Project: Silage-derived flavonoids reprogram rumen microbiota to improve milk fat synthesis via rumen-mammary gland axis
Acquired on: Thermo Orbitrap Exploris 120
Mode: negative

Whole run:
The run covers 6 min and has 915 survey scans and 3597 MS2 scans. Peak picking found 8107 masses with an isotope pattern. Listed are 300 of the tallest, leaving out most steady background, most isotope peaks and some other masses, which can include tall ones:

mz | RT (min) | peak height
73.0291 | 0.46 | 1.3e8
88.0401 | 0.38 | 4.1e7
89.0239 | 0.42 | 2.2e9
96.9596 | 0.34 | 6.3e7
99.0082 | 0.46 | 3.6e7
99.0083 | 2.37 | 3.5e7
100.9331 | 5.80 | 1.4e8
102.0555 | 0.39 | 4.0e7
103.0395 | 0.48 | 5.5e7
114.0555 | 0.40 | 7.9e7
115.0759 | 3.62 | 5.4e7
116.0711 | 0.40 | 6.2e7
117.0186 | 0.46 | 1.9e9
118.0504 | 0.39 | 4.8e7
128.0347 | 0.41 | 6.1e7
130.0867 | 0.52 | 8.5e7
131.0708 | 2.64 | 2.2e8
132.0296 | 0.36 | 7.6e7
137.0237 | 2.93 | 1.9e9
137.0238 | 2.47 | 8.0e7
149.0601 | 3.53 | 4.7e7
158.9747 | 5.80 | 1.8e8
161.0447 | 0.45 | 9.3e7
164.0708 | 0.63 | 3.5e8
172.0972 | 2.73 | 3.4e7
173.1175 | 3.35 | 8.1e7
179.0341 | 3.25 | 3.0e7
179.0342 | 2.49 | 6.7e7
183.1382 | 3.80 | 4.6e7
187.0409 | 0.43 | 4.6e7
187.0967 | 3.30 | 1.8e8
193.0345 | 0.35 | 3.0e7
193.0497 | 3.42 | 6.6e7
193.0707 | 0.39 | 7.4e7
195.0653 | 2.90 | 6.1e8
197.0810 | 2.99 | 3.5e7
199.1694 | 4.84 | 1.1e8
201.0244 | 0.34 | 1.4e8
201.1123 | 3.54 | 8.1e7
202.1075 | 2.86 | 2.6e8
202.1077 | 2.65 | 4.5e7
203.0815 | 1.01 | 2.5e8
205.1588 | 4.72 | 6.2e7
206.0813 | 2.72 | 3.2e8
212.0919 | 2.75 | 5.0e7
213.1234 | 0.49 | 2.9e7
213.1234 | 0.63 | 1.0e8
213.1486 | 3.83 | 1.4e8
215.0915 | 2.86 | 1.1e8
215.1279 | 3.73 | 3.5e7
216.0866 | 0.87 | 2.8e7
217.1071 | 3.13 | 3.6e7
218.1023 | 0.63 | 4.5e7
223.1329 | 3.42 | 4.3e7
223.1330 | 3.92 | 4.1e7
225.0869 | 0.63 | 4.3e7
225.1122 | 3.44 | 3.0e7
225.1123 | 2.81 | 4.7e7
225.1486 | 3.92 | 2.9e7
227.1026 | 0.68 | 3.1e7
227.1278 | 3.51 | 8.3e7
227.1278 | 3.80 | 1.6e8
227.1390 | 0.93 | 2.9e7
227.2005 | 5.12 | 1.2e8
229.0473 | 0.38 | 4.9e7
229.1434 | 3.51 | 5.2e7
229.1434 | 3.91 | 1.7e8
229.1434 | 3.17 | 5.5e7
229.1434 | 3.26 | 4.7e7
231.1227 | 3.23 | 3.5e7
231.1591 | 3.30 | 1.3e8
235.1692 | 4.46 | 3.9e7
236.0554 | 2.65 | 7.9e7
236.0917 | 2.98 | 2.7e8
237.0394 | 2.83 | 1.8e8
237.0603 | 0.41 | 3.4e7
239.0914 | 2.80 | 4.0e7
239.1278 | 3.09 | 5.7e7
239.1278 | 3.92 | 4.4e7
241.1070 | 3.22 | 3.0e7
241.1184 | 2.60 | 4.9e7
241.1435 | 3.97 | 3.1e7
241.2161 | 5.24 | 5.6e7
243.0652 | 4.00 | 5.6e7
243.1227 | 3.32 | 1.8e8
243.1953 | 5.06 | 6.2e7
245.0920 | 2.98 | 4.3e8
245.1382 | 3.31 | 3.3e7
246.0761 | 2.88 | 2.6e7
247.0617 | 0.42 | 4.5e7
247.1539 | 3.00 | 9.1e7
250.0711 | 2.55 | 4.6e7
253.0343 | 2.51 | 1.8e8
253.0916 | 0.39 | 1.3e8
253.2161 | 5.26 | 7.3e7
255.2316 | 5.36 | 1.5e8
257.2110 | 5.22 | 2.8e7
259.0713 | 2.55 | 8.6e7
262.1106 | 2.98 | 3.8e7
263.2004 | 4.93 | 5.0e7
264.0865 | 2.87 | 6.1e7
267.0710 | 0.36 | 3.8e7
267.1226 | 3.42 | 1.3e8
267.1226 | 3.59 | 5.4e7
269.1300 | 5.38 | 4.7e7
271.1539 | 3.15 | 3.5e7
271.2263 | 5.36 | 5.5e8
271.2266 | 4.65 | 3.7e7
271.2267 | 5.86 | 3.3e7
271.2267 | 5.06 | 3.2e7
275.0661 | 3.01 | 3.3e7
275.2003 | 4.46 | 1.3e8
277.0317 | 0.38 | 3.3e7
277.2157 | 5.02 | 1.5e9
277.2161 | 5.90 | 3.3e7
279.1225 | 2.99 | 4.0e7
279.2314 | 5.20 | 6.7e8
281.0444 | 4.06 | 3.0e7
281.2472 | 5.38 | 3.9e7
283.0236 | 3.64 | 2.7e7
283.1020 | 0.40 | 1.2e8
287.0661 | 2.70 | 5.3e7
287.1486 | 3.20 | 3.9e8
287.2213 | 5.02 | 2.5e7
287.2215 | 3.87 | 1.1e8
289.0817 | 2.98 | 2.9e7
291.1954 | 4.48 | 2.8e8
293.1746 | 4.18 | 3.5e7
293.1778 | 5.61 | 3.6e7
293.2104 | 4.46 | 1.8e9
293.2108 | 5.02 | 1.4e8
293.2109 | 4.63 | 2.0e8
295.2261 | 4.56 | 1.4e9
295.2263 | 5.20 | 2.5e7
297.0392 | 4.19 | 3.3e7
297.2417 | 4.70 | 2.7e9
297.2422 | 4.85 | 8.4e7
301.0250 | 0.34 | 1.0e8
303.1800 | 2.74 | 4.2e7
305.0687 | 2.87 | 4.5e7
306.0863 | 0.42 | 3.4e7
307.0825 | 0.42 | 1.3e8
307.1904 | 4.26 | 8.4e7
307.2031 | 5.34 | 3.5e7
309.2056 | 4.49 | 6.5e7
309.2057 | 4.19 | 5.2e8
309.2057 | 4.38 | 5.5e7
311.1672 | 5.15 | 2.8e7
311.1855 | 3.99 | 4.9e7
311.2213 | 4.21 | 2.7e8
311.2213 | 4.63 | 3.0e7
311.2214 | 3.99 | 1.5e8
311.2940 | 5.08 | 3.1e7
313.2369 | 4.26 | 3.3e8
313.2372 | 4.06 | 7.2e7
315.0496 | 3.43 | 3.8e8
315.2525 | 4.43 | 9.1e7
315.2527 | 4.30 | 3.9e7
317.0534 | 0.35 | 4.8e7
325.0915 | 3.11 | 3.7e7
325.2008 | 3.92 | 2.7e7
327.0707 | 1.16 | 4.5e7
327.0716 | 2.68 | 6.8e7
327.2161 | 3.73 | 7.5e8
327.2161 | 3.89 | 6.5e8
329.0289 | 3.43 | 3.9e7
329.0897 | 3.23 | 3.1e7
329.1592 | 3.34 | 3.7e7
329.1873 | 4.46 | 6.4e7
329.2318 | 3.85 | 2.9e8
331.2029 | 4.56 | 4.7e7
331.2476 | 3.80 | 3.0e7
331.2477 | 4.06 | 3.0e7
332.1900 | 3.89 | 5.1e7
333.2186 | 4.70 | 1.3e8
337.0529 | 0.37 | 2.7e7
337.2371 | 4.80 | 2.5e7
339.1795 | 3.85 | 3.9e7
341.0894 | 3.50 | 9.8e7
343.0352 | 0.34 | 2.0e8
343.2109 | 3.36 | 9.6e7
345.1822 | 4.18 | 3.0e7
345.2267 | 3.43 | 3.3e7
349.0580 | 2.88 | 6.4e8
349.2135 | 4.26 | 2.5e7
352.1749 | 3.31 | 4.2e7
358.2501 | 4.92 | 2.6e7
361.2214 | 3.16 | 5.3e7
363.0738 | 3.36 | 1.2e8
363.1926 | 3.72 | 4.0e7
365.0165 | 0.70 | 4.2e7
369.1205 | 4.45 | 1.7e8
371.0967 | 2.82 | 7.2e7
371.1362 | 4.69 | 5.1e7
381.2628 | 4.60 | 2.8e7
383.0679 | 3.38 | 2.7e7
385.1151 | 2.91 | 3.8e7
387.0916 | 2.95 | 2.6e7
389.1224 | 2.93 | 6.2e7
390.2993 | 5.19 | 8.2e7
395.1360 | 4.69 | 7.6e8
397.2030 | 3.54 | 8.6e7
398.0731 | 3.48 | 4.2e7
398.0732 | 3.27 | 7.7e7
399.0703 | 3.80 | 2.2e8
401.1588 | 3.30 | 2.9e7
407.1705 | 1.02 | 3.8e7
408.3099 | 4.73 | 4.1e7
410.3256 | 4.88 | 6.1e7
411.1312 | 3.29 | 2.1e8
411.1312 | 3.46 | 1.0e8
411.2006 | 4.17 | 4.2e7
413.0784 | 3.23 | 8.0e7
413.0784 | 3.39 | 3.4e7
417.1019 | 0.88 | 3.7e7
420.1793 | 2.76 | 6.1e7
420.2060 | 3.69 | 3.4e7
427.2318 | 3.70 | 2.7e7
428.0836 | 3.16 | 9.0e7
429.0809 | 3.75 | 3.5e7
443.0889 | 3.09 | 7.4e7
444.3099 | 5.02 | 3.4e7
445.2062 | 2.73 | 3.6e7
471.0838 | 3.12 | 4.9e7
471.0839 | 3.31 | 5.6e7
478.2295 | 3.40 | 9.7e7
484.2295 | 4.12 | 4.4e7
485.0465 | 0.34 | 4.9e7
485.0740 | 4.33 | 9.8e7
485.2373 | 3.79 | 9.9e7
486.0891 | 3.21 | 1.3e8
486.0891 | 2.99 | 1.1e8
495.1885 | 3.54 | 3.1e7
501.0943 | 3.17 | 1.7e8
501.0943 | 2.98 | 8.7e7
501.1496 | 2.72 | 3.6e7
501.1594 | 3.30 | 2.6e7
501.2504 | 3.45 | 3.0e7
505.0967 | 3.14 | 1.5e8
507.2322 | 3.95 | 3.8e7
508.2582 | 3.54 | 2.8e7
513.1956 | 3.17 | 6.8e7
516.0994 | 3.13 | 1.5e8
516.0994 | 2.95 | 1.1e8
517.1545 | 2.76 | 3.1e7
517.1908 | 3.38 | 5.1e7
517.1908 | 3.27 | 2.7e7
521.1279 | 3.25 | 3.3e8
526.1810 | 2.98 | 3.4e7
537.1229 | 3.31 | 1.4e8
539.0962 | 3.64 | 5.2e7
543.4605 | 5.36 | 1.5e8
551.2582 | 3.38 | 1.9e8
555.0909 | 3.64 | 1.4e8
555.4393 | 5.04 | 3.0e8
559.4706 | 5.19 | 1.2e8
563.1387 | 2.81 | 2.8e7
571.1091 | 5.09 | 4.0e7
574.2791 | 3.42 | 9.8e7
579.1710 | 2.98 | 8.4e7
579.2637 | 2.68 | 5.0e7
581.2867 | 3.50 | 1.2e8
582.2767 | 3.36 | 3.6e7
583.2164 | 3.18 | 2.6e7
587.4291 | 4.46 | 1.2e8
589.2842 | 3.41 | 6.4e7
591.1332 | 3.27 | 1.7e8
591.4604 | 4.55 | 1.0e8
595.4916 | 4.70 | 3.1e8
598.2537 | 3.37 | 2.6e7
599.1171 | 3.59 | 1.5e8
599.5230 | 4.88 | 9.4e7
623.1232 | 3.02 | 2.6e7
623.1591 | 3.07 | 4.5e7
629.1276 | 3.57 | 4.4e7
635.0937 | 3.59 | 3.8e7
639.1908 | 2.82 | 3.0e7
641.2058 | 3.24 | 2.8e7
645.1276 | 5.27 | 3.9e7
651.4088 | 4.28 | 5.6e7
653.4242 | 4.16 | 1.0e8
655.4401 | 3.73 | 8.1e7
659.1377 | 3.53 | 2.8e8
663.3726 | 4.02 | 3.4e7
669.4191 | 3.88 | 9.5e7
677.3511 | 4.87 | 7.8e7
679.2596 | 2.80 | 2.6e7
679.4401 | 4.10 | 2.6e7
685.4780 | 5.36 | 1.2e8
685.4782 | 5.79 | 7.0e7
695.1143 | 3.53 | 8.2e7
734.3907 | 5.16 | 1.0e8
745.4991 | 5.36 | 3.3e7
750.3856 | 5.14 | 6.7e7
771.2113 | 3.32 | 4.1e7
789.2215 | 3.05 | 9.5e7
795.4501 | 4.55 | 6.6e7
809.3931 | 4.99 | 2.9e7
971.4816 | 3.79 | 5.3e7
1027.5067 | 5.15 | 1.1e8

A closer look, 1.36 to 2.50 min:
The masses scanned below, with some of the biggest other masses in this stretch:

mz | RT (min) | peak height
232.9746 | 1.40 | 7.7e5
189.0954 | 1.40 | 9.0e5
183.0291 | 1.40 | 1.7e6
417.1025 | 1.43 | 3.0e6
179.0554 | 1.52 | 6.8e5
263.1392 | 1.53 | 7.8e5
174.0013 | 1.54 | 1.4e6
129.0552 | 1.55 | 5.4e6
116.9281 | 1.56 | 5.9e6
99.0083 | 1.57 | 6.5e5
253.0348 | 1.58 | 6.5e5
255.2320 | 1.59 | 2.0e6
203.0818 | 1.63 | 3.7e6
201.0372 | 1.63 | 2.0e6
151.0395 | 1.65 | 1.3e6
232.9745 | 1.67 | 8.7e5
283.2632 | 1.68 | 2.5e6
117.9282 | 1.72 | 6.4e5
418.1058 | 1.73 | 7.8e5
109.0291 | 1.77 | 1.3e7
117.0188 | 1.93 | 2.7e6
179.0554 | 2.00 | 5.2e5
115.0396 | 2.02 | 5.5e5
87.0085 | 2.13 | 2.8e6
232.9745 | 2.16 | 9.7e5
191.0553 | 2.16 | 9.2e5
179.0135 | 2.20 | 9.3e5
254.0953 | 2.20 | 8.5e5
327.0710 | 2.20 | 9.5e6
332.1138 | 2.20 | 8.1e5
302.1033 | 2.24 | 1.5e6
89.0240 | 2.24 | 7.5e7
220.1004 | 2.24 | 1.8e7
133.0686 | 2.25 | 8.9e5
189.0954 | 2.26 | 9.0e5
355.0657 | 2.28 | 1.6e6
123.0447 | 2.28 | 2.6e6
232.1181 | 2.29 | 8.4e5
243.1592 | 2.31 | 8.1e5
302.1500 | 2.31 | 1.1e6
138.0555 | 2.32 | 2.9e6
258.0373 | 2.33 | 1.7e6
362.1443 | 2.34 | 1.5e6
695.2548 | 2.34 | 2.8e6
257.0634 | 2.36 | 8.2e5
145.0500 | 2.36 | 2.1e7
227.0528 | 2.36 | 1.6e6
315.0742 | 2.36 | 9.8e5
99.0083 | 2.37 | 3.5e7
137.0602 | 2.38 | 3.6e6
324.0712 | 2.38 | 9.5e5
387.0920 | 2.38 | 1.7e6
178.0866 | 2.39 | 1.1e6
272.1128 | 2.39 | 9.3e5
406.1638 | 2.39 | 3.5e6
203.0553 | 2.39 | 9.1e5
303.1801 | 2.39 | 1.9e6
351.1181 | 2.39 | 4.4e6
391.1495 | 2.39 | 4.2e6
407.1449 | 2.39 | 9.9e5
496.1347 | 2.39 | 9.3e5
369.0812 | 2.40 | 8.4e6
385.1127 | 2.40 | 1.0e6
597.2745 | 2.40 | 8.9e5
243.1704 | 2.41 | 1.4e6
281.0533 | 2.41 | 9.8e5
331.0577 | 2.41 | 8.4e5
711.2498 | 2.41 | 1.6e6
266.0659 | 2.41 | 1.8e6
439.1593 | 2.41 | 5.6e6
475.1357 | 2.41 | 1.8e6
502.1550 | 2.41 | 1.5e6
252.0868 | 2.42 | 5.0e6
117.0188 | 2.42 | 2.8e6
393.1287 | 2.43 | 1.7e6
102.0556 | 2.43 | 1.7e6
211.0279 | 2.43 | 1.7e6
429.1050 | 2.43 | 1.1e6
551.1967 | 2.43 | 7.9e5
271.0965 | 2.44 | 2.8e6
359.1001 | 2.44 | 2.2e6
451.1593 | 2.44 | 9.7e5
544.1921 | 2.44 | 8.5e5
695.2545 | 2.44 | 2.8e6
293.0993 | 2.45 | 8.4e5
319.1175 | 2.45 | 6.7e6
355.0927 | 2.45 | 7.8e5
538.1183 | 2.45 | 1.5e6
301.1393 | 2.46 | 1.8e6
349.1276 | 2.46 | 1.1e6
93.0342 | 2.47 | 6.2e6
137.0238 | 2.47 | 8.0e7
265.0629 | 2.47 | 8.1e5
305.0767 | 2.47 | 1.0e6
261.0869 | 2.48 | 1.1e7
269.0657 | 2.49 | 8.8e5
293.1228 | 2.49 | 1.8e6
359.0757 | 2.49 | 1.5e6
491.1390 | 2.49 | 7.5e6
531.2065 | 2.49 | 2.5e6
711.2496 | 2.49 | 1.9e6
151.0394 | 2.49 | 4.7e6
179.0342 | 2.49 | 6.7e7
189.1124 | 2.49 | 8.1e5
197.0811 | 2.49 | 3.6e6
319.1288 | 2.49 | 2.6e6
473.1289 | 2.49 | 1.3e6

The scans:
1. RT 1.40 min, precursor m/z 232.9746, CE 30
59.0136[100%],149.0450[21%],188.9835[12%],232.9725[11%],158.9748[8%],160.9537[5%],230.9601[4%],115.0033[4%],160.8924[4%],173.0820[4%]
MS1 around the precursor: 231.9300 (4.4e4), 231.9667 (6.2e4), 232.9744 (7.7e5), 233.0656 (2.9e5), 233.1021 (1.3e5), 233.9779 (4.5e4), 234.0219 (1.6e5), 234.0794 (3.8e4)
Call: Formula candidates: C7H5O7S- 0.53. If right, neutral C7H6O7S, [M-H]-. Under C7H5O7S-: assigned ions: 160.9537 C4HO5S-, 158.9748 C5H3O4S-. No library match.

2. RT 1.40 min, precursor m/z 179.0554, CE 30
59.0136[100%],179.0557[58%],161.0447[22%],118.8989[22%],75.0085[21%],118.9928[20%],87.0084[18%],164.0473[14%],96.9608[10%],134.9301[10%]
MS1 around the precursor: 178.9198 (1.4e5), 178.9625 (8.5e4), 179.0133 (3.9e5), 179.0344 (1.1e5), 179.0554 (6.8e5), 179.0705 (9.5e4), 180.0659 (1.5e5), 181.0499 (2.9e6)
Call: Composition C6H11O6-; not identified further.
Peaks: 179.0557 = precursor; 161.0447 = C6H9O5- (H2O lost); 87.0084 = C3H3O3- (C3H8O3 lost); 75.0085 = C2H3O3-; 59.0136 = C2H3O2-

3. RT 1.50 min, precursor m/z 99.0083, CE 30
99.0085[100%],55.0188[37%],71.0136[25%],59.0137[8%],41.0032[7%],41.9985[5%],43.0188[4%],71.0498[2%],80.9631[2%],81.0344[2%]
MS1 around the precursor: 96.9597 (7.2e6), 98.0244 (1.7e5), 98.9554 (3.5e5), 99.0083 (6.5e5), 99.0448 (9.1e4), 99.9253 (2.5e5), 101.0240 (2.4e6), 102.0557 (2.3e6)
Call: Composition C4H3O3-; not identified further. Possibly formed in the source.
Peaks: 99.0085 = precursor; 71.0136 = C3H3O2- (CO lost); 55.0188 = C3H3O- (CO2 lost); 43.0188 = C2H3O- (C2O2 lost); 41.0032 = C2HO- (C2H2O2 lost)

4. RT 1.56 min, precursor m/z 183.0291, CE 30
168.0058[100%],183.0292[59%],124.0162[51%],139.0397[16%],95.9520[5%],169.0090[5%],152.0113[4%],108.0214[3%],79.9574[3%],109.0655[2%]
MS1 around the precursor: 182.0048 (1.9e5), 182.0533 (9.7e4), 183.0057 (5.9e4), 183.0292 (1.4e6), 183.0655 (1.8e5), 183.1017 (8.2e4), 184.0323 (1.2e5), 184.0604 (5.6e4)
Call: Composition C8H7O5-; not identified further. Likely class: Benzene and substituted derivatives.
Peaks: 183.0292 = precursor; 168.0058 = C7H4O5-•; 139.0397 = C7H7O3- (CO2 lost); 124.0162 = C6H4O3-•

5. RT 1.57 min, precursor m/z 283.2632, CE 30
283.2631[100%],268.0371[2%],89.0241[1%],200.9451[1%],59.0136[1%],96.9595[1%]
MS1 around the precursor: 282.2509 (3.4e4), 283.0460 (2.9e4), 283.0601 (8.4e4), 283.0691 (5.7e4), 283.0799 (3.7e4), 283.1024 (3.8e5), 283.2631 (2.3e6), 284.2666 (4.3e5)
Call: Likely formula C18H36O2 ([M-H]-, ion C18H35O2-).

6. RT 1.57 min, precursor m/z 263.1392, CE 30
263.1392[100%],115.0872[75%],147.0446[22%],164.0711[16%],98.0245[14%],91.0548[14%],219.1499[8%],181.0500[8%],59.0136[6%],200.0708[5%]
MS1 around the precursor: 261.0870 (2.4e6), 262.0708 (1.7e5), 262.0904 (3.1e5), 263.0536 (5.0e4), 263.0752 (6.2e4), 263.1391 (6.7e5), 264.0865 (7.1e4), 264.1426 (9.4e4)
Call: Composition C14H19N2O3-; not identified further. Likely class: Carboxylic acids and derivatives.
Peaks: 263.1392 = precursor; 219.1499 = C13H19N2O- (CO2 lost); 200.0708 = C12H10NO2-; 164.0711 = C9H10NO2- (C5H9NO lost); 147.0446 = C9H7O2-; 115.0872 = C5H11N2O-; 98.0245 = C4H4NO2-; 91.0548 = C7H7-; 59.0136 = C2H3O2-

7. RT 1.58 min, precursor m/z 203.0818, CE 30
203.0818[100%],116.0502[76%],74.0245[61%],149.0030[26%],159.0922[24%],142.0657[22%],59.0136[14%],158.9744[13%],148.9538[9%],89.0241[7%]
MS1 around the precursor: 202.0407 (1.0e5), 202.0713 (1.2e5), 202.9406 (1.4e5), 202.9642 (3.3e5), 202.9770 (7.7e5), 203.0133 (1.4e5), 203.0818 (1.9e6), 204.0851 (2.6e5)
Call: Tentatively Tryptophan, NC(Cc1c[nH]c2ccccc12)C(=O)O (C11H12N2O2, [M-H]-).
Peaks: 203.0818 = precursor; 159.0922 = C10H11N2- (CO2 lost); 142.0657 = C10H8N- (CH3NO2 lost); 116.0502 = C8H6N- (C3H5NO2 lost); 74.0245 = C2H4NO2-; 59.0136 = C2H3O2-
Ranked candidates for C11H12N2O2 [M-H]-: Tryptophan, NC(Cc1c[nH]c2ccccc12)C(=O)O: 0.63; not listed: 0.37

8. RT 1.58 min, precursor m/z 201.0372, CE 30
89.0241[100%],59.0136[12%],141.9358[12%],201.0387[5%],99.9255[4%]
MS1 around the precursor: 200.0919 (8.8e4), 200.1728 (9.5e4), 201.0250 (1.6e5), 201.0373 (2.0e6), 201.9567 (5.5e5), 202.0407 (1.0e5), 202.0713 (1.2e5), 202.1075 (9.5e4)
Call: Likely formula C6H12O6 ([M+Na-2H]-, ion C6H10NaO6-). Another ion of the same compound would help confirm this.
Peaks: 201.0387 = precursor; 89.0241 = C3H5O3-; 59.0136 = C2H3O2-

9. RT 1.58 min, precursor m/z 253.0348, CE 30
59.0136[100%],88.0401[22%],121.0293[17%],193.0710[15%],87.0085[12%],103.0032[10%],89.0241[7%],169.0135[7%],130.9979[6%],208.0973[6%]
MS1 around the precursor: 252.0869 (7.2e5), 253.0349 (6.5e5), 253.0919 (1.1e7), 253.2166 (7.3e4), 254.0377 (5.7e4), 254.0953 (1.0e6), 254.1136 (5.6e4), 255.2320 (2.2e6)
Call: Low-mass fragments fit 103.0032 C3H3O4-, 89.0241 C3H5O3-, 88.0401 C3H6NO2-, 87.0085 C3H3O3-, 59.0136 C2H3O2-. Formula candidates: C11H9O7- 0.29. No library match. The spectrum may be mixed.

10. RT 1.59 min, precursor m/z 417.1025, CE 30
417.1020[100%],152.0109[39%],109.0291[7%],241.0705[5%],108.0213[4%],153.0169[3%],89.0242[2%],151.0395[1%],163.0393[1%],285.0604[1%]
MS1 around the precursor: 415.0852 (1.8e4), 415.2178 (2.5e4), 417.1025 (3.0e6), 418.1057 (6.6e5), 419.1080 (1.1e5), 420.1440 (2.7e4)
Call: Tentatively O=C(O)c1cc(OC2OCC(O)C(O)C2OC2OCC(O)(CO)C2O)ccc1O or a related isomer (C17H22O12, [M-H]-). Likely class: Organooxygen compounds.
Peaks: 417.1020 = precursor; 241.0705 = C11H13O6-; 152.0109 = C7H4O4-•; 109.0291 = C6H5O2-; 108.0213 = C6H4O2-•; 89.0242 = C3H5O3-
Ranked candidates for C17H22O12 [M-H]-: O=C(O)c1cc(OC2OCC(O)C(O)C2OC2OCC(O)(CO)C2O)ccc1O: 0.30; not listed: 0.70

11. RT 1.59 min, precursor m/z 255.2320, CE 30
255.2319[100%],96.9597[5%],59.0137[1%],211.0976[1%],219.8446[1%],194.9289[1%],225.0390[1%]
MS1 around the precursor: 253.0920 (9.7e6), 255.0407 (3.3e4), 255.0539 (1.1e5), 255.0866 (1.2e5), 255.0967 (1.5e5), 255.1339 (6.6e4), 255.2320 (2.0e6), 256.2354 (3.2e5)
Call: Likely formula C16H32O2 ([M-H]-, ion C16H31O2-).

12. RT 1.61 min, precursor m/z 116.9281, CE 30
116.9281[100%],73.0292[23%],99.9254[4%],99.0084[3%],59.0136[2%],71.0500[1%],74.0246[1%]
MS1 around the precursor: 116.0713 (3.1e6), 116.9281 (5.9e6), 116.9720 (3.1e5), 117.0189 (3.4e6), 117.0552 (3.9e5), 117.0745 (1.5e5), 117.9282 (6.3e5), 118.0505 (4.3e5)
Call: No formula scored well. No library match.

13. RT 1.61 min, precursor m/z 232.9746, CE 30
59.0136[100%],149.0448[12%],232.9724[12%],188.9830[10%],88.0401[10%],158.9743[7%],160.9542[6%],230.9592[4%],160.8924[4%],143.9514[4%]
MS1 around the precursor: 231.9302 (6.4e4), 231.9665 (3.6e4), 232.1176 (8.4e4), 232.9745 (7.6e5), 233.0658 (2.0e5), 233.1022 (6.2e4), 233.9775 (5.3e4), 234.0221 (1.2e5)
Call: Formula candidates: C7H5O7S- 0.60. If right, neutral C7H6O7S, [M-H]-. Under C7H5O7S-: peaks explained: 160.9542 C4HO5S-, 158.9743 C5H3O4S-. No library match.

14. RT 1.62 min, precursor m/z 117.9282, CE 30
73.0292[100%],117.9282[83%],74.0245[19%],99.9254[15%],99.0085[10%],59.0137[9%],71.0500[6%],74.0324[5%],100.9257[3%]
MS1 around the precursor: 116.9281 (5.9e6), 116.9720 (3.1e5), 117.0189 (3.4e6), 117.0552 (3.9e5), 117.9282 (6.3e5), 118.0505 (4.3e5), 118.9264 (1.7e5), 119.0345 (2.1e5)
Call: No formula scored well. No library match.

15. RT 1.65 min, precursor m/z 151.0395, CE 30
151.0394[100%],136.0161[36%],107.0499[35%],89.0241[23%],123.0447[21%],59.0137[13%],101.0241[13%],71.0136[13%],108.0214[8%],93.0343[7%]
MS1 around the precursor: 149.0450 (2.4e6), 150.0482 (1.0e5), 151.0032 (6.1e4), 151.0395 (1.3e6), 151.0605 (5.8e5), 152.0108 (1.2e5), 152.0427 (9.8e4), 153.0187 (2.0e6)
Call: Composition C8H7O3-; not identified further. Possibly formed in the source.
Peaks: 151.0394 = precursor; 136.0161 = C7H4O3-•; 123.0447 = C7H7O2- (CO lost); 108.0214 = C6H4O2-•; 107.0499 = C7H7O- (CO2 lost); 101.0241 = C4H5O3- (C4H2 lost); 93.0343 = C6H5O- (C2H2O2 lost); 71.0136 = C3H3O2- (C5H4O lost); 59.0137 = C2H3O2- (C6H4O lost)

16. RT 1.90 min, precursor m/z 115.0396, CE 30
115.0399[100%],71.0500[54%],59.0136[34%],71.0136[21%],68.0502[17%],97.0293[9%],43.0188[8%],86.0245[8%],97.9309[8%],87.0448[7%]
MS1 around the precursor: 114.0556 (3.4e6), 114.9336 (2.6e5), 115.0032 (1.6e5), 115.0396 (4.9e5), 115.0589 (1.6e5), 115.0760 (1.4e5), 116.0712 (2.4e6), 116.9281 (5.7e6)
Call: Composition C5H7O3-; not identified further.
Peaks: 115.0399 = precursor; 97.0293 = C5H5O2- (H2O lost); 87.0448 = C4H7O2- (CO lost); 71.0500 = C4H7O- (CO2 lost); 71.0136 = C3H3O2- (C2H4O lost); 59.0136 = C2H3O2- (C3H4O lost); 43.0188 = C2H3O- (C3H4O2 lost)

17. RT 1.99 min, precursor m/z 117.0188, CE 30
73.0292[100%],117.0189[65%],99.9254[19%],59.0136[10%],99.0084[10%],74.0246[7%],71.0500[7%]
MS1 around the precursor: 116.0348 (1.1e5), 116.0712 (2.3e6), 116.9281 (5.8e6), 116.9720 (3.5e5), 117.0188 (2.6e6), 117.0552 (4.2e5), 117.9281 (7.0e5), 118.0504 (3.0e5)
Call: Composition C4H5O4-; not identified further.
Peaks: 117.0189 = precursor; 99.0084 = C4H3O3- (H2O lost); 73.0292 = C3H5O2- (CO2 lost); 59.0136 = C2H3O2- (C2H2O2 lost)

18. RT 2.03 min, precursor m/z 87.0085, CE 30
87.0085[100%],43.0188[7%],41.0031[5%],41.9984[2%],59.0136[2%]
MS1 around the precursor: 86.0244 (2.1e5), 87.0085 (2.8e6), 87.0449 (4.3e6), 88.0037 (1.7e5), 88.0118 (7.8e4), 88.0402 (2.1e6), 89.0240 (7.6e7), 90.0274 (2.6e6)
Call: Composition C3H3O3-; not identified further.
Peaks: 87.0085 = precursor; 59.0136 = C2H3O2- (CO lost); 43.0188 = C2H3O- (CO2 lost); 41.0031 = C2HO- (CH2O2 lost)

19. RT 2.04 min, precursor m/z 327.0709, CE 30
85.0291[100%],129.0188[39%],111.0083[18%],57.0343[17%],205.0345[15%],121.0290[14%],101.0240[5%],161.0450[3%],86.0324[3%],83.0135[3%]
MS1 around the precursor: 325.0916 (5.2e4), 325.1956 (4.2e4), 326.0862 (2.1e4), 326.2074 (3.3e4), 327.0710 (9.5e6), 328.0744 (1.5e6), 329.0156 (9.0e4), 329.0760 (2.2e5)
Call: Likely formula C14H16O9 ([M-H]-, ion C14H15O9-).
Peaks: 205.0345 = C7H9O7-; 129.0188 = C5H5O4-; 121.0290 = C7H5O2-; 111.0083 = C5H3O3-; 101.0240 = C4H5O3-; 85.0291 = C4H5O2-; 57.0343 = C3H5O-

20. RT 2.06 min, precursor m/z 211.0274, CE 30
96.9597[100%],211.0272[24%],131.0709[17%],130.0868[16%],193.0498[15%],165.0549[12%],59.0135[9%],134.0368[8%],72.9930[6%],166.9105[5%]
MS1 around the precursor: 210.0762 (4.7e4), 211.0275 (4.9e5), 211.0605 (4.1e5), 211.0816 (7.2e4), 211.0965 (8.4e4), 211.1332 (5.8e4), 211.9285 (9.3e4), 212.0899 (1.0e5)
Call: Likely formula C6H12O6S ([M-H]-, ion C6H11O6S-).
Peaks: 211.0272 = precursor; 131.0709 = C6H11O3- (SO3 lost); 96.9597 = HO4S-; 72.9930 = C2HO3-; 59.0135 = C2H3O2-

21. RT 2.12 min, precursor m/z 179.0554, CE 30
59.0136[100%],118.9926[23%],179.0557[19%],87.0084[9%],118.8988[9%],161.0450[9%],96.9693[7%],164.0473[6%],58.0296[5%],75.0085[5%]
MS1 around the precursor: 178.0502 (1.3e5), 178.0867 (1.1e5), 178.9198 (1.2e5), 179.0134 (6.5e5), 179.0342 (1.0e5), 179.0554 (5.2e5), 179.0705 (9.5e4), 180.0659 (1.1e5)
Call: Composition C6H11O6-; not identified further.
Peaks: 179.0557 = precursor; 161.0450 = C6H9O5- (H2O lost); 87.0084 = C3H3O3- (C3H8O3 lost); 75.0085 = C2H3O3-; 59.0136 = C2H3O2-

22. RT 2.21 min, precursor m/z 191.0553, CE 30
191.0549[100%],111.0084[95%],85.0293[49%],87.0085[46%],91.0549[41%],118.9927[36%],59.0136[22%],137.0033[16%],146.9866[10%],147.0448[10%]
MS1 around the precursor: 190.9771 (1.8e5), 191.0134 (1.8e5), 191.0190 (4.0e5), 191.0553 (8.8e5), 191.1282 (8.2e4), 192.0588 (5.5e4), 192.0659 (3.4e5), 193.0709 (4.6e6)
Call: Composition C7H11O6-; not identified further.
Peaks: 191.0549 = precursor; 111.0084 = C5H3O3-; 87.0085 = C3H3O3-; 85.0293 = C4H5O2-; 59.0136 = C2H3O2-

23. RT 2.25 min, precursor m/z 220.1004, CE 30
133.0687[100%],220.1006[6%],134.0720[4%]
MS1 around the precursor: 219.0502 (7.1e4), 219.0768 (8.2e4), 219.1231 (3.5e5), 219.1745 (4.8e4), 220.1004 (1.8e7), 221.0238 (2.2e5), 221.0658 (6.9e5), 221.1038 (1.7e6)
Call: Likely formula C9H19NO3S ([M-H]-, ion C9H18NO3S-). Likely class: Carboxylic acids and derivatives.
Peaks: 220.1006 = precursor; 133.0687 = C6H13OS- (C3H5NO2 lost)
Ranked candidates for C9H19NO3S [M-H]-: 3-sulfanylhexan-1-ol-cysteine, CCCC(CCO)SCC(N)C(=O)O: 0.10; CC(C)C(CCO)SCC(N)C(=O)O: 0.07; not listed: 0.83

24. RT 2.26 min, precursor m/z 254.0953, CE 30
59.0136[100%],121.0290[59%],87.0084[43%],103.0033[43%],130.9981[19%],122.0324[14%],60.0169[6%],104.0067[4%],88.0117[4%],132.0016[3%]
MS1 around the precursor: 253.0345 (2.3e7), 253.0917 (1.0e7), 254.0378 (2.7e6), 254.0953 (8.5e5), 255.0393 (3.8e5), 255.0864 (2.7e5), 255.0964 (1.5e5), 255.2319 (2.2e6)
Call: Composition C9H17O8-; not identified further. The selected precursor is its M+1 isotope peak. The spectrum may be mixed.

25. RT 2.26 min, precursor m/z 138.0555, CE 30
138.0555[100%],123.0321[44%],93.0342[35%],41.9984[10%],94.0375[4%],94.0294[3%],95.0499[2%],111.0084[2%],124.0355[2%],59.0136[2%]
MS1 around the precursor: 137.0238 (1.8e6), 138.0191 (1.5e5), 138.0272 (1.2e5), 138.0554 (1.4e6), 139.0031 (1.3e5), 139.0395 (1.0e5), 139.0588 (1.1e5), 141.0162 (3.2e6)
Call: Composition C7H8NO2-; not identified further.
Peaks: 138.0555 = precursor; 123.0321 = C6H5NO2-•; 95.0499 = C6H7O- (HNCO lost); 94.0294 = C5H4NO- (C2H4O lost); 93.0342 = C6H5O- (CH3NO lost); 41.9984 = CNO- (C6H8O lost)

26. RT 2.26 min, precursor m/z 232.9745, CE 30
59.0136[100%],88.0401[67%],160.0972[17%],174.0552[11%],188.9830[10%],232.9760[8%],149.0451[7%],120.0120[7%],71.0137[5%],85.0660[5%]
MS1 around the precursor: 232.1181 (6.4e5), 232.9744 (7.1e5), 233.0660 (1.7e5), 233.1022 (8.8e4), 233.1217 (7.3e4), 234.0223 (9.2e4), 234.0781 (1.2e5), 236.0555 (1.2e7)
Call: Low-mass fragments fit 71.0137 C3H3O2-, 59.0136 C2H3O2-. No formula scored well. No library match.

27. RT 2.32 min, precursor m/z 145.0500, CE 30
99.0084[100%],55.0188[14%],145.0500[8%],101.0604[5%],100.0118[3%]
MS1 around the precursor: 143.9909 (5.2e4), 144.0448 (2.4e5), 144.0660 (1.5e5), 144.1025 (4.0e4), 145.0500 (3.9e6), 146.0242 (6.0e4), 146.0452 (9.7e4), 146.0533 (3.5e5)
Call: Composition C6H9O4-; not identified further.
Peaks: 145.0500 = precursor; 101.0604 = C5H9O2- (CO2 lost); 99.0084 = C4H3O3- (C2H6O lost); 55.0188 = C3H3O- (C3H6O3 lost)

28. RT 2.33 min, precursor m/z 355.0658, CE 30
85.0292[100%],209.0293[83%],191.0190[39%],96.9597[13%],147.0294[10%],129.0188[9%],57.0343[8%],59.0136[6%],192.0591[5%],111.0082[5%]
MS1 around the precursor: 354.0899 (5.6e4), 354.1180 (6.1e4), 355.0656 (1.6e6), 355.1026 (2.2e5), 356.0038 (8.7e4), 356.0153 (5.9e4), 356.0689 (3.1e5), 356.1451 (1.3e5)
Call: [M-H]- of C15H16O10. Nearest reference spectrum Coumaroyl + C6H9O8, O=C(C=Cc1ccc(O)cc1)OC(C(=O)O)C(O)C(O)C(O)C(=O)O; the fit is partial, so an isomer is as likely. Compound class: Organooxygen compounds.
Peaks: 209.0293 = C6H9O8-; 191.0190 = C6H7O7-; 147.0294 = C5H7O5-; 129.0188 = C5H5O4-; 111.0082 = C5H3O3-; 85.0292 = C4H5O2-; 59.0136 = C2H3O2-

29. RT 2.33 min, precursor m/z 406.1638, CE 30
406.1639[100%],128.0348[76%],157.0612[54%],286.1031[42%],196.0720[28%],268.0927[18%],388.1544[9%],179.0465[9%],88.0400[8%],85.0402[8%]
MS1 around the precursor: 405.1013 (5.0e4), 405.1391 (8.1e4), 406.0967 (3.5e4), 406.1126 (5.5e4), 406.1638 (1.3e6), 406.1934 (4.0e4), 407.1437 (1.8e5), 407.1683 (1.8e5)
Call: Likely formula C16H29N3O7S ([M-H]-, ion C16H28N3O7S-).
Peaks: 406.1639 = precursor; 286.1031 = C11H16N3O6-; 268.0927 = C11H14N3O5-; 196.0720 = C8H10N3O3-; 157.0612 = C6H9N2O3-; 128.0348 = C5H6NO3-; 88.0400 = C3H6NO2-; 85.0402 = C3H5N2O-

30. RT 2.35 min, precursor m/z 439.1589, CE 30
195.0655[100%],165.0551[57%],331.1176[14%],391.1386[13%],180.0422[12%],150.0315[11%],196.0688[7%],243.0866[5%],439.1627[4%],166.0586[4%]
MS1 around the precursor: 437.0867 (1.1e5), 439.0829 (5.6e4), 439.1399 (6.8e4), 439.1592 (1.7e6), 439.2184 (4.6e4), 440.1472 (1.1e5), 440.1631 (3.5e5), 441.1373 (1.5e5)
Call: Tentatively COc1cc(C(O)C(CO)Oc2c(OC)cc(C(O)C(O)CO)cc2OC)ccc1O (C21H28O10, [M-H]-).
Peaks: 439.1627 = precursor; 391.1386 = C20H23O8- (CH4O2 lost); 331.1176 = C18H19O6-; 243.0866 = C11H15O6-; 195.0655 = C10H11O4-; 180.0422 = C9H8O4-•; 165.0551 = C9H9O3-; 150.0315 = C8H6O3-•
Ranked candidates for C21H28O10 [M-H]-: COc1cc(C(O)C(CO)Oc2c(OC)cc(C(O)C(O)CO)cc2OC)ccc1O: 0.63; not listed: 0.37

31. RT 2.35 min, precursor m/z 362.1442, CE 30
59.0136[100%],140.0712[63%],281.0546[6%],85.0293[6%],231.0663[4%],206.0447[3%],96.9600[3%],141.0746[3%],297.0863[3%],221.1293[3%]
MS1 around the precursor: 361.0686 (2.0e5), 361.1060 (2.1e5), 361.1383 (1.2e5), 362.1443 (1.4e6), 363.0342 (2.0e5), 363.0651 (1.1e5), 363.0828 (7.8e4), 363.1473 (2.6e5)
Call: Best ion formula, uncertain: C15H24NO9-.
Peaks: 231.0663 = C13H11O4-; 140.0712 = C7H10NO2-; 85.0293 = C4H5O2-; 59.0136 = C2H3O2-

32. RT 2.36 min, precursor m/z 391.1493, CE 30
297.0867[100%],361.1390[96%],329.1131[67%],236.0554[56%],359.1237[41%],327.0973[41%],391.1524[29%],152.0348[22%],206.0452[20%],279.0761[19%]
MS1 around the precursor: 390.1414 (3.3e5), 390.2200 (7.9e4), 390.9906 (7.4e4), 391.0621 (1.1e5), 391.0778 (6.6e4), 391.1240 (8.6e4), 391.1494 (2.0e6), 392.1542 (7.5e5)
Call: Likely formula C19H24N2O7 ([M-H]-, ion C19H23N2O7-).
Peaks: 391.1524 = precursor; 361.1390 = C18H21N2O6- (CH2O lost); 359.1237 = C18H19N2O6- (CH4O lost); 329.1131 = C17H17N2O5- (C2H6O2 lost); 327.0973 = C17H15N2O5-; 297.0867 = C16H13N2O4-; 279.0761 = C16H11N2O3-; 236.0554 = C11H10NO5-; 206.0452 = C10H8NO4-; 152.0348 = C7H6NO3-

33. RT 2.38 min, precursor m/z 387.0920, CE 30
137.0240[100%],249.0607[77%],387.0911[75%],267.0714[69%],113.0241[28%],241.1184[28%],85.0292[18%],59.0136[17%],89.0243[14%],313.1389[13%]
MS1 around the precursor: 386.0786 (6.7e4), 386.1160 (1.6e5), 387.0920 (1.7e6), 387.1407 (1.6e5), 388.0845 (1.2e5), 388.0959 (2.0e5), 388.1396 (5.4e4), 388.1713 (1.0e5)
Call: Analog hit: 6-(3-benzoyloxy-2-hydroxypropoxy)-3,4,5-trihydroxyoxane-2-carboxylic acid | O=C(OCC(O)COC1OC(C(=O)O)C(O)C(O)C1O)c1ccccc1 | [M-H]- | delta +15.9949 | +O. Ion C16H19O11-, neutral C16H20O11. The formula is firmer than the structure.
Peaks: 387.0911 = precursor; 249.0607 = C9H13O8-; 137.0240 = C7H5O3-; 113.0241 = C5H5O3-; 89.0243 = C3H5O3-; 85.0292 = C4H5O2-; 59.0136 = C2H3O2-

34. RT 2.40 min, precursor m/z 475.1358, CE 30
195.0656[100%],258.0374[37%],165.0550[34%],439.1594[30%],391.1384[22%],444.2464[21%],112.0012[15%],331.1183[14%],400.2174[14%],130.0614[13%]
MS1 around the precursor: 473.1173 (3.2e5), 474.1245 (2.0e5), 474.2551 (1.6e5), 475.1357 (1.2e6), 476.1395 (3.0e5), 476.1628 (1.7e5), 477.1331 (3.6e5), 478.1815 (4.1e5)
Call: Appears at about the same time as scan 30, and together they fit one molecule, C21H28O10, as [M-H]- there and [M+Cl]- here. So this ion is probably C21H28ClO10-.
Peaks: 439.1594 = C21H27O10- (HCl lost); 391.1384 = C20H23O8-; 331.1183 = C18H19O6-; 258.0374 = C10H10O8-•; 195.0656 = C10H11O4-; 165.0550 = C9H9O3-

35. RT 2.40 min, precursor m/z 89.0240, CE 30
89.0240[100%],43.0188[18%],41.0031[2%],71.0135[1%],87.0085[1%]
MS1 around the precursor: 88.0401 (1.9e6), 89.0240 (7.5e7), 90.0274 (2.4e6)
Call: Composition C3H5O3-; not identified further.
Peaks: 89.0240 = precursor; 71.0135 = C3H3O2- (H2O lost); 43.0188 = C2H3O- (CH2O2 lost); 41.0031 = C2HO- (CH4O2 lost)

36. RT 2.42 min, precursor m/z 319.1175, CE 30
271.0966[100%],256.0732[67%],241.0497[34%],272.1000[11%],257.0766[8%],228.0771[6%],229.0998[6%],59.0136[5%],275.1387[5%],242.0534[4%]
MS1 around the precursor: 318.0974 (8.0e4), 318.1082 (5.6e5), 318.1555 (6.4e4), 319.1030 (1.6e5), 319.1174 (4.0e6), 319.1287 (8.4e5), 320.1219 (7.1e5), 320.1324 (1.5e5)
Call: Likely formula C17H20O6 ([M-H]-, ion C17H19O6-). Likely class: Stilbenes.
Peaks: 271.0966 = C16H15O4- (CH4O2 lost); 256.0732 = C15H12O4-•; 241.0497 = C14H9O4-; 59.0136 = C2H3O2-
Ranked candidates for C17H20O6 [M-H]-: 1,2-bis(3-methoxy-4-oxidanyl-phenyl)propane-1,3-diol, COc1cc(C(O)C(CO)c2ccc(O)c(OC)c2)ccc1O: 0.46; 2,2-bis(4-hydroxy-3-methoxyphenyl)propane-1,3-diol, COc1cc(C(CO)(CO)c2ccc(O)c(OC)c2)ccc1O: 0.05; guaiacylglycerol-beta-guaiacyl ether, COc1cc(C(O)C(CO)Oc2ccccc2OC)ccc1O: 0.04; COc1cc(C(CO)C(O)c2ccc(O)c(CO)c2)ccc1O: 0.04; not listed: 0.41

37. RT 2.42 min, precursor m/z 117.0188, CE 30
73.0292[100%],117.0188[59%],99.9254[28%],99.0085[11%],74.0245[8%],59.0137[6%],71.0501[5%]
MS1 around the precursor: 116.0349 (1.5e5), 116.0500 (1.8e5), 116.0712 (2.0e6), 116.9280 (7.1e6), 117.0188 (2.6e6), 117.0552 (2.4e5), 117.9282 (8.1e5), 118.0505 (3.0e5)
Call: Composition C4H5O4-; not identified further.
Peaks: 117.0188 = precursor; 99.0085 = C4H3O3- (H2O lost); 73.0292 = C3H5O2- (CO2 lost); 59.0137 = C2H3O2- (C2H2O2 lost)

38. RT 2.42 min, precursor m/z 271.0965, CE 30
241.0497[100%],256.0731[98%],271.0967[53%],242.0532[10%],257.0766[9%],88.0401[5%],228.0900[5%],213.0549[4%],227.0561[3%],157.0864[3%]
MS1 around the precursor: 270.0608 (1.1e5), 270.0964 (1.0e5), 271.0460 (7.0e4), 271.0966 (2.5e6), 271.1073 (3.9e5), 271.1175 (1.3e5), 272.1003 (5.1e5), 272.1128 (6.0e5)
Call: Appears at about the same time as scan 36, which has this ion among its fragments, so it may be a piece broken off in the ion source. Going by this scan only: Composition C16H15O4-; not identified further.
Peaks: 271.0967 = precursor; 256.0731 = C15H12O4-•; 241.0497 = C14H9O4- (C2H6 lost); 213.0549 = C13H9O3- (C3H6O lost)

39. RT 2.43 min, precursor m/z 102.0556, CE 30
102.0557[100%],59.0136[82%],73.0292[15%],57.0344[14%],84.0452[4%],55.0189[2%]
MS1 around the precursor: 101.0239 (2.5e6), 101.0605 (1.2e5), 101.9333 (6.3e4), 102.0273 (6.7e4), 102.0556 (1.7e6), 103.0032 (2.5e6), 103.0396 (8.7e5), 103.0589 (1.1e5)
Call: Composition C4H8NO2-; not identified further.
Peaks: 102.0557 = precursor; 84.0452 = C4H6NO- (H2O lost); 73.0292 = C3H5O2- (CH3N lost); 59.0136 = C2H3O2- (C2H5N lost); 57.0344 = C3H5O- (CH3NO lost)

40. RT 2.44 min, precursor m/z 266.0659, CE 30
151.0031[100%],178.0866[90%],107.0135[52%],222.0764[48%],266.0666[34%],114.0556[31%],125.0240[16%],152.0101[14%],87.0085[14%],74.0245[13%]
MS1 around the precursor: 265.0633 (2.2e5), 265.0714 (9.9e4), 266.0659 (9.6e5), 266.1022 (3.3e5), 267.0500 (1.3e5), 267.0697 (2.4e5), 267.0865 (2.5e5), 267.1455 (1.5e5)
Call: Composition C12H12NO6-; not identified further. Likely class: Carboxylic acids and derivatives.
Peaks: 266.0666 = precursor; 222.0764 = C11H12NO4- (CO2 lost); 178.0866 = C10H12NO2- (C2O4 lost); 152.0101 = C7H4O4-•; 125.0240 = C6H5O3-; 114.0556 = C5H8NO2-; 87.0085 = C3H3O3-; 74.0245 = C2H4NO2-

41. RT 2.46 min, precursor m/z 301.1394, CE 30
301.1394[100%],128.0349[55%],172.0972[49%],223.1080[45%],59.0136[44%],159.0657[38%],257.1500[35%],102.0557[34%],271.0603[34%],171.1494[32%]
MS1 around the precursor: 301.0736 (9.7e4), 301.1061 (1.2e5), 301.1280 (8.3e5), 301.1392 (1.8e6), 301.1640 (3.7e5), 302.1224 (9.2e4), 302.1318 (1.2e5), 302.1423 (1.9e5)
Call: Likely formula C13H22N2O6 ([M-H]-, ion C13H21N2O6-).
Peaks: 301.1394 = precursor; 257.1500 = C12H21N2O4- (CO2 lost); 223.1080 = C11H15N2O3- (C2H6O3 lost); 172.0972 = C8H14NO3-; 171.1494 = C9H19N2O-; 159.0657 = C7H11O4-; 128.0349 = C5H6NO3-; 102.0557 = C4H8NO2-; 59.0136 = C2H3O2-

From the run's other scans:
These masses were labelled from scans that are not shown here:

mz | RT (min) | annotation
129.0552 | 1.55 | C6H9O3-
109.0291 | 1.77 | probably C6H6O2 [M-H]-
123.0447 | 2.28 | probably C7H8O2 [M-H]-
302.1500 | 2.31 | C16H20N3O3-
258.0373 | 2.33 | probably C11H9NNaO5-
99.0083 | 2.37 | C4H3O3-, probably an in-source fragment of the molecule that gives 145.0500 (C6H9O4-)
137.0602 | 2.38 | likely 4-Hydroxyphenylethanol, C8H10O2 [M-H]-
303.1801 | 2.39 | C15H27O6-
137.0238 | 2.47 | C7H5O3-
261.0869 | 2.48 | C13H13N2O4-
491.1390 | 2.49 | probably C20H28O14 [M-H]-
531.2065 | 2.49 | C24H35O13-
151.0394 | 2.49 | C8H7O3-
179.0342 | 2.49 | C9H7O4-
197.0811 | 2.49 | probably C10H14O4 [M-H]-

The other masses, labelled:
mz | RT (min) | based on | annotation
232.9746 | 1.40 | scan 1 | no label
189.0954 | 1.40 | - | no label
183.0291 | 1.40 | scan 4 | C8H7O5-
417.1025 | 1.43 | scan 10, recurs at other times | tentatively O=C(O)c1cc(OC2OCC(O)C(O)C2OC2OCC(O)(CO)C2O)ccc1O or an isomer, C17H22O12 [M-H]- (perhaps background, or a peak's tail)
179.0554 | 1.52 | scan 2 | C6H11O6-
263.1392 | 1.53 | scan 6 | C14H19N2O3-
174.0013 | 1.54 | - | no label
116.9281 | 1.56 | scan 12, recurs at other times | no label (perhaps background, or a peak's tail)
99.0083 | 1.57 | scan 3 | C4H3O3-
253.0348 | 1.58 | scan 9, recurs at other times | no label (perhaps background, or a peak's tail)
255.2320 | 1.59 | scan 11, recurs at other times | probably C16H32O2 [M-H]- (perhaps background, or a peak's tail)
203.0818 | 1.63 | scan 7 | tentatively Tryptophan, C11H12N2O2 [M-H]-
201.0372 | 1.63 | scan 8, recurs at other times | probably C6H12O6 [M+Na-2H]- (perhaps background, or a peak's tail)
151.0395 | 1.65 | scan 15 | C8H7O3-
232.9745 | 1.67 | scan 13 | no label
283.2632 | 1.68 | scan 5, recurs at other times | probably C18H36O2 [M-H]- (perhaps background, or a peak's tail)
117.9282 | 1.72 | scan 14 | no label
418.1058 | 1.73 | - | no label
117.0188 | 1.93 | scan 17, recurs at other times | C4H5O4- (perhaps background, or a peak's tail)
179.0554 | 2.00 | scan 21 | C6H11O6-
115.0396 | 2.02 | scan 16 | C5H7O3-
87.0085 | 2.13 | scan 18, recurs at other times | C3H3O3- (perhaps background, or a peak's tail)
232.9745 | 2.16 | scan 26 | no label
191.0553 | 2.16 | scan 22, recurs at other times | C7H11O6- (perhaps background, or a peak's tail)
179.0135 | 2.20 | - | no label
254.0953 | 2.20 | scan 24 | perhaps an isotope peak of C9H17O8-
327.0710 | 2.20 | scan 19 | probably C14H16O9 [M-H]-
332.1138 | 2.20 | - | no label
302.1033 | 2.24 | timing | probably [M-H+CH3COONa]- of the molecule that gives 220.1004 (C9H19NO3S)
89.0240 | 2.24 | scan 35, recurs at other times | C3H5O3- (perhaps background, or a peak's tail)
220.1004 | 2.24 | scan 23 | probably C9H19NO3S [M-H]-
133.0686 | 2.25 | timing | probably an in-source fragment of the molecule that gives 220.1004 (C9H19NO3S)
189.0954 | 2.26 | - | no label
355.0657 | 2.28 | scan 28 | tentatively Coumaroyl + C6H9O8 or an isomer, C15H16O10 [M-H]-
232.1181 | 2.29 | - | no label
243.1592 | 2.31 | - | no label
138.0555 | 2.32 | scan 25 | C7H8NO2-
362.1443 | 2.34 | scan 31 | tentatively C15H24NO9-
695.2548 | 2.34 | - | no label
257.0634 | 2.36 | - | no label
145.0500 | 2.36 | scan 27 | C6H9O4-
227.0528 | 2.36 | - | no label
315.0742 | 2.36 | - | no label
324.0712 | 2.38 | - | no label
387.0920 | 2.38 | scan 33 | probably C16H20O11 [M-H]-
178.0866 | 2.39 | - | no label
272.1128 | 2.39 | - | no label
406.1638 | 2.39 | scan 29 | probably C16H29N3O7S [M-H]-
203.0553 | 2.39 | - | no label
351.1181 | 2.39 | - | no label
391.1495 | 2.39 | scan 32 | probably C19H24N2O7 [M-H]-
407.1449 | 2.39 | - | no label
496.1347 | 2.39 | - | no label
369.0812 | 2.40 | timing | probably [M-H-H2O]- of the molecule that gives 387.0920 (C16H20O11)
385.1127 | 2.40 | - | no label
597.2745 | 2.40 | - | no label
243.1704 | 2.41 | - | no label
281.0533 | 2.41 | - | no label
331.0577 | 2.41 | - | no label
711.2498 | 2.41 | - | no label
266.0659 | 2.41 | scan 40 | C12H12NO6-
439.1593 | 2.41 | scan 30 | tentatively COc1cc(C(O)C(CO)Oc2c(OC)cc(C(O)C(O)CO)cc2OC)ccc1O, C21H28O10 [M-H]-
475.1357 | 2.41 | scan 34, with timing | probably [M+Cl]- of the molecule that gives 439.1593 (C21H28O10)
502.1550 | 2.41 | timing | probably [M+NO3]- of the molecule that gives 439.1593 (C21H28O10)
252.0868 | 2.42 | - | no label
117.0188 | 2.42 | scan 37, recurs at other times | C4H5O4- (perhaps background, or a peak's tail)
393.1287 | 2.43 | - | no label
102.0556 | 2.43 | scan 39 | C4H8NO2-
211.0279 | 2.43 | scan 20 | probably C6H12O6S [M-H]-
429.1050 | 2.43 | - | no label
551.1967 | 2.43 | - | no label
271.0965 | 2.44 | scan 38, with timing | C16H15O4-, probably an in-source fragment of the molecule that gives 319.1175 (C17H20O6)
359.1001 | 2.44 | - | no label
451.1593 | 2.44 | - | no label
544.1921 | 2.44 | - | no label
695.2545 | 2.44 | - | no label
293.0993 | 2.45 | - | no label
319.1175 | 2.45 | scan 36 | probably C17H20O6 [M-H]-
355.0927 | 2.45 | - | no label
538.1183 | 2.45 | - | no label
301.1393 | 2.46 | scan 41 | probably C13H22N2O6 [M-H]-
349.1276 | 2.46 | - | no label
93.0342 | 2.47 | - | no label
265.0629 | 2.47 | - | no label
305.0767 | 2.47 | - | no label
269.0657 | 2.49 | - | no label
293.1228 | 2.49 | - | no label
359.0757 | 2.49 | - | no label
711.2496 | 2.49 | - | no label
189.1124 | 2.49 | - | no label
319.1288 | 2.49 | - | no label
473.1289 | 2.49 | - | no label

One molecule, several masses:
- At 2.24 min, 3 masses probably come from one molecule, C9H19NO3S: 220.1004 [M-H]-, 302.1033 [M-H+CH3COONa]- and 133.0686 fragment.
- At 2.38 min, 2 masses probably come from one molecule, C16H20O11: 387.0920 [M-H]- and 369.0812 [M-H-H2O]-.
- At 2.41 min, 3 masses probably come from one molecule, tentatively COc1cc(C(O)C(CO)Oc2c(OC)cc(C(O)C(O)CO)cc2OC)ccc1O (C21H28O10): 439.1593 [M-H]-, 475.1357 [M+Cl]- and 502.1550 [M+NO3]-.
- At 2.45 min, 2 masses probably come from one molecule, C17H20O6: 319.1175 [M-H]- and 271.0965 fragment.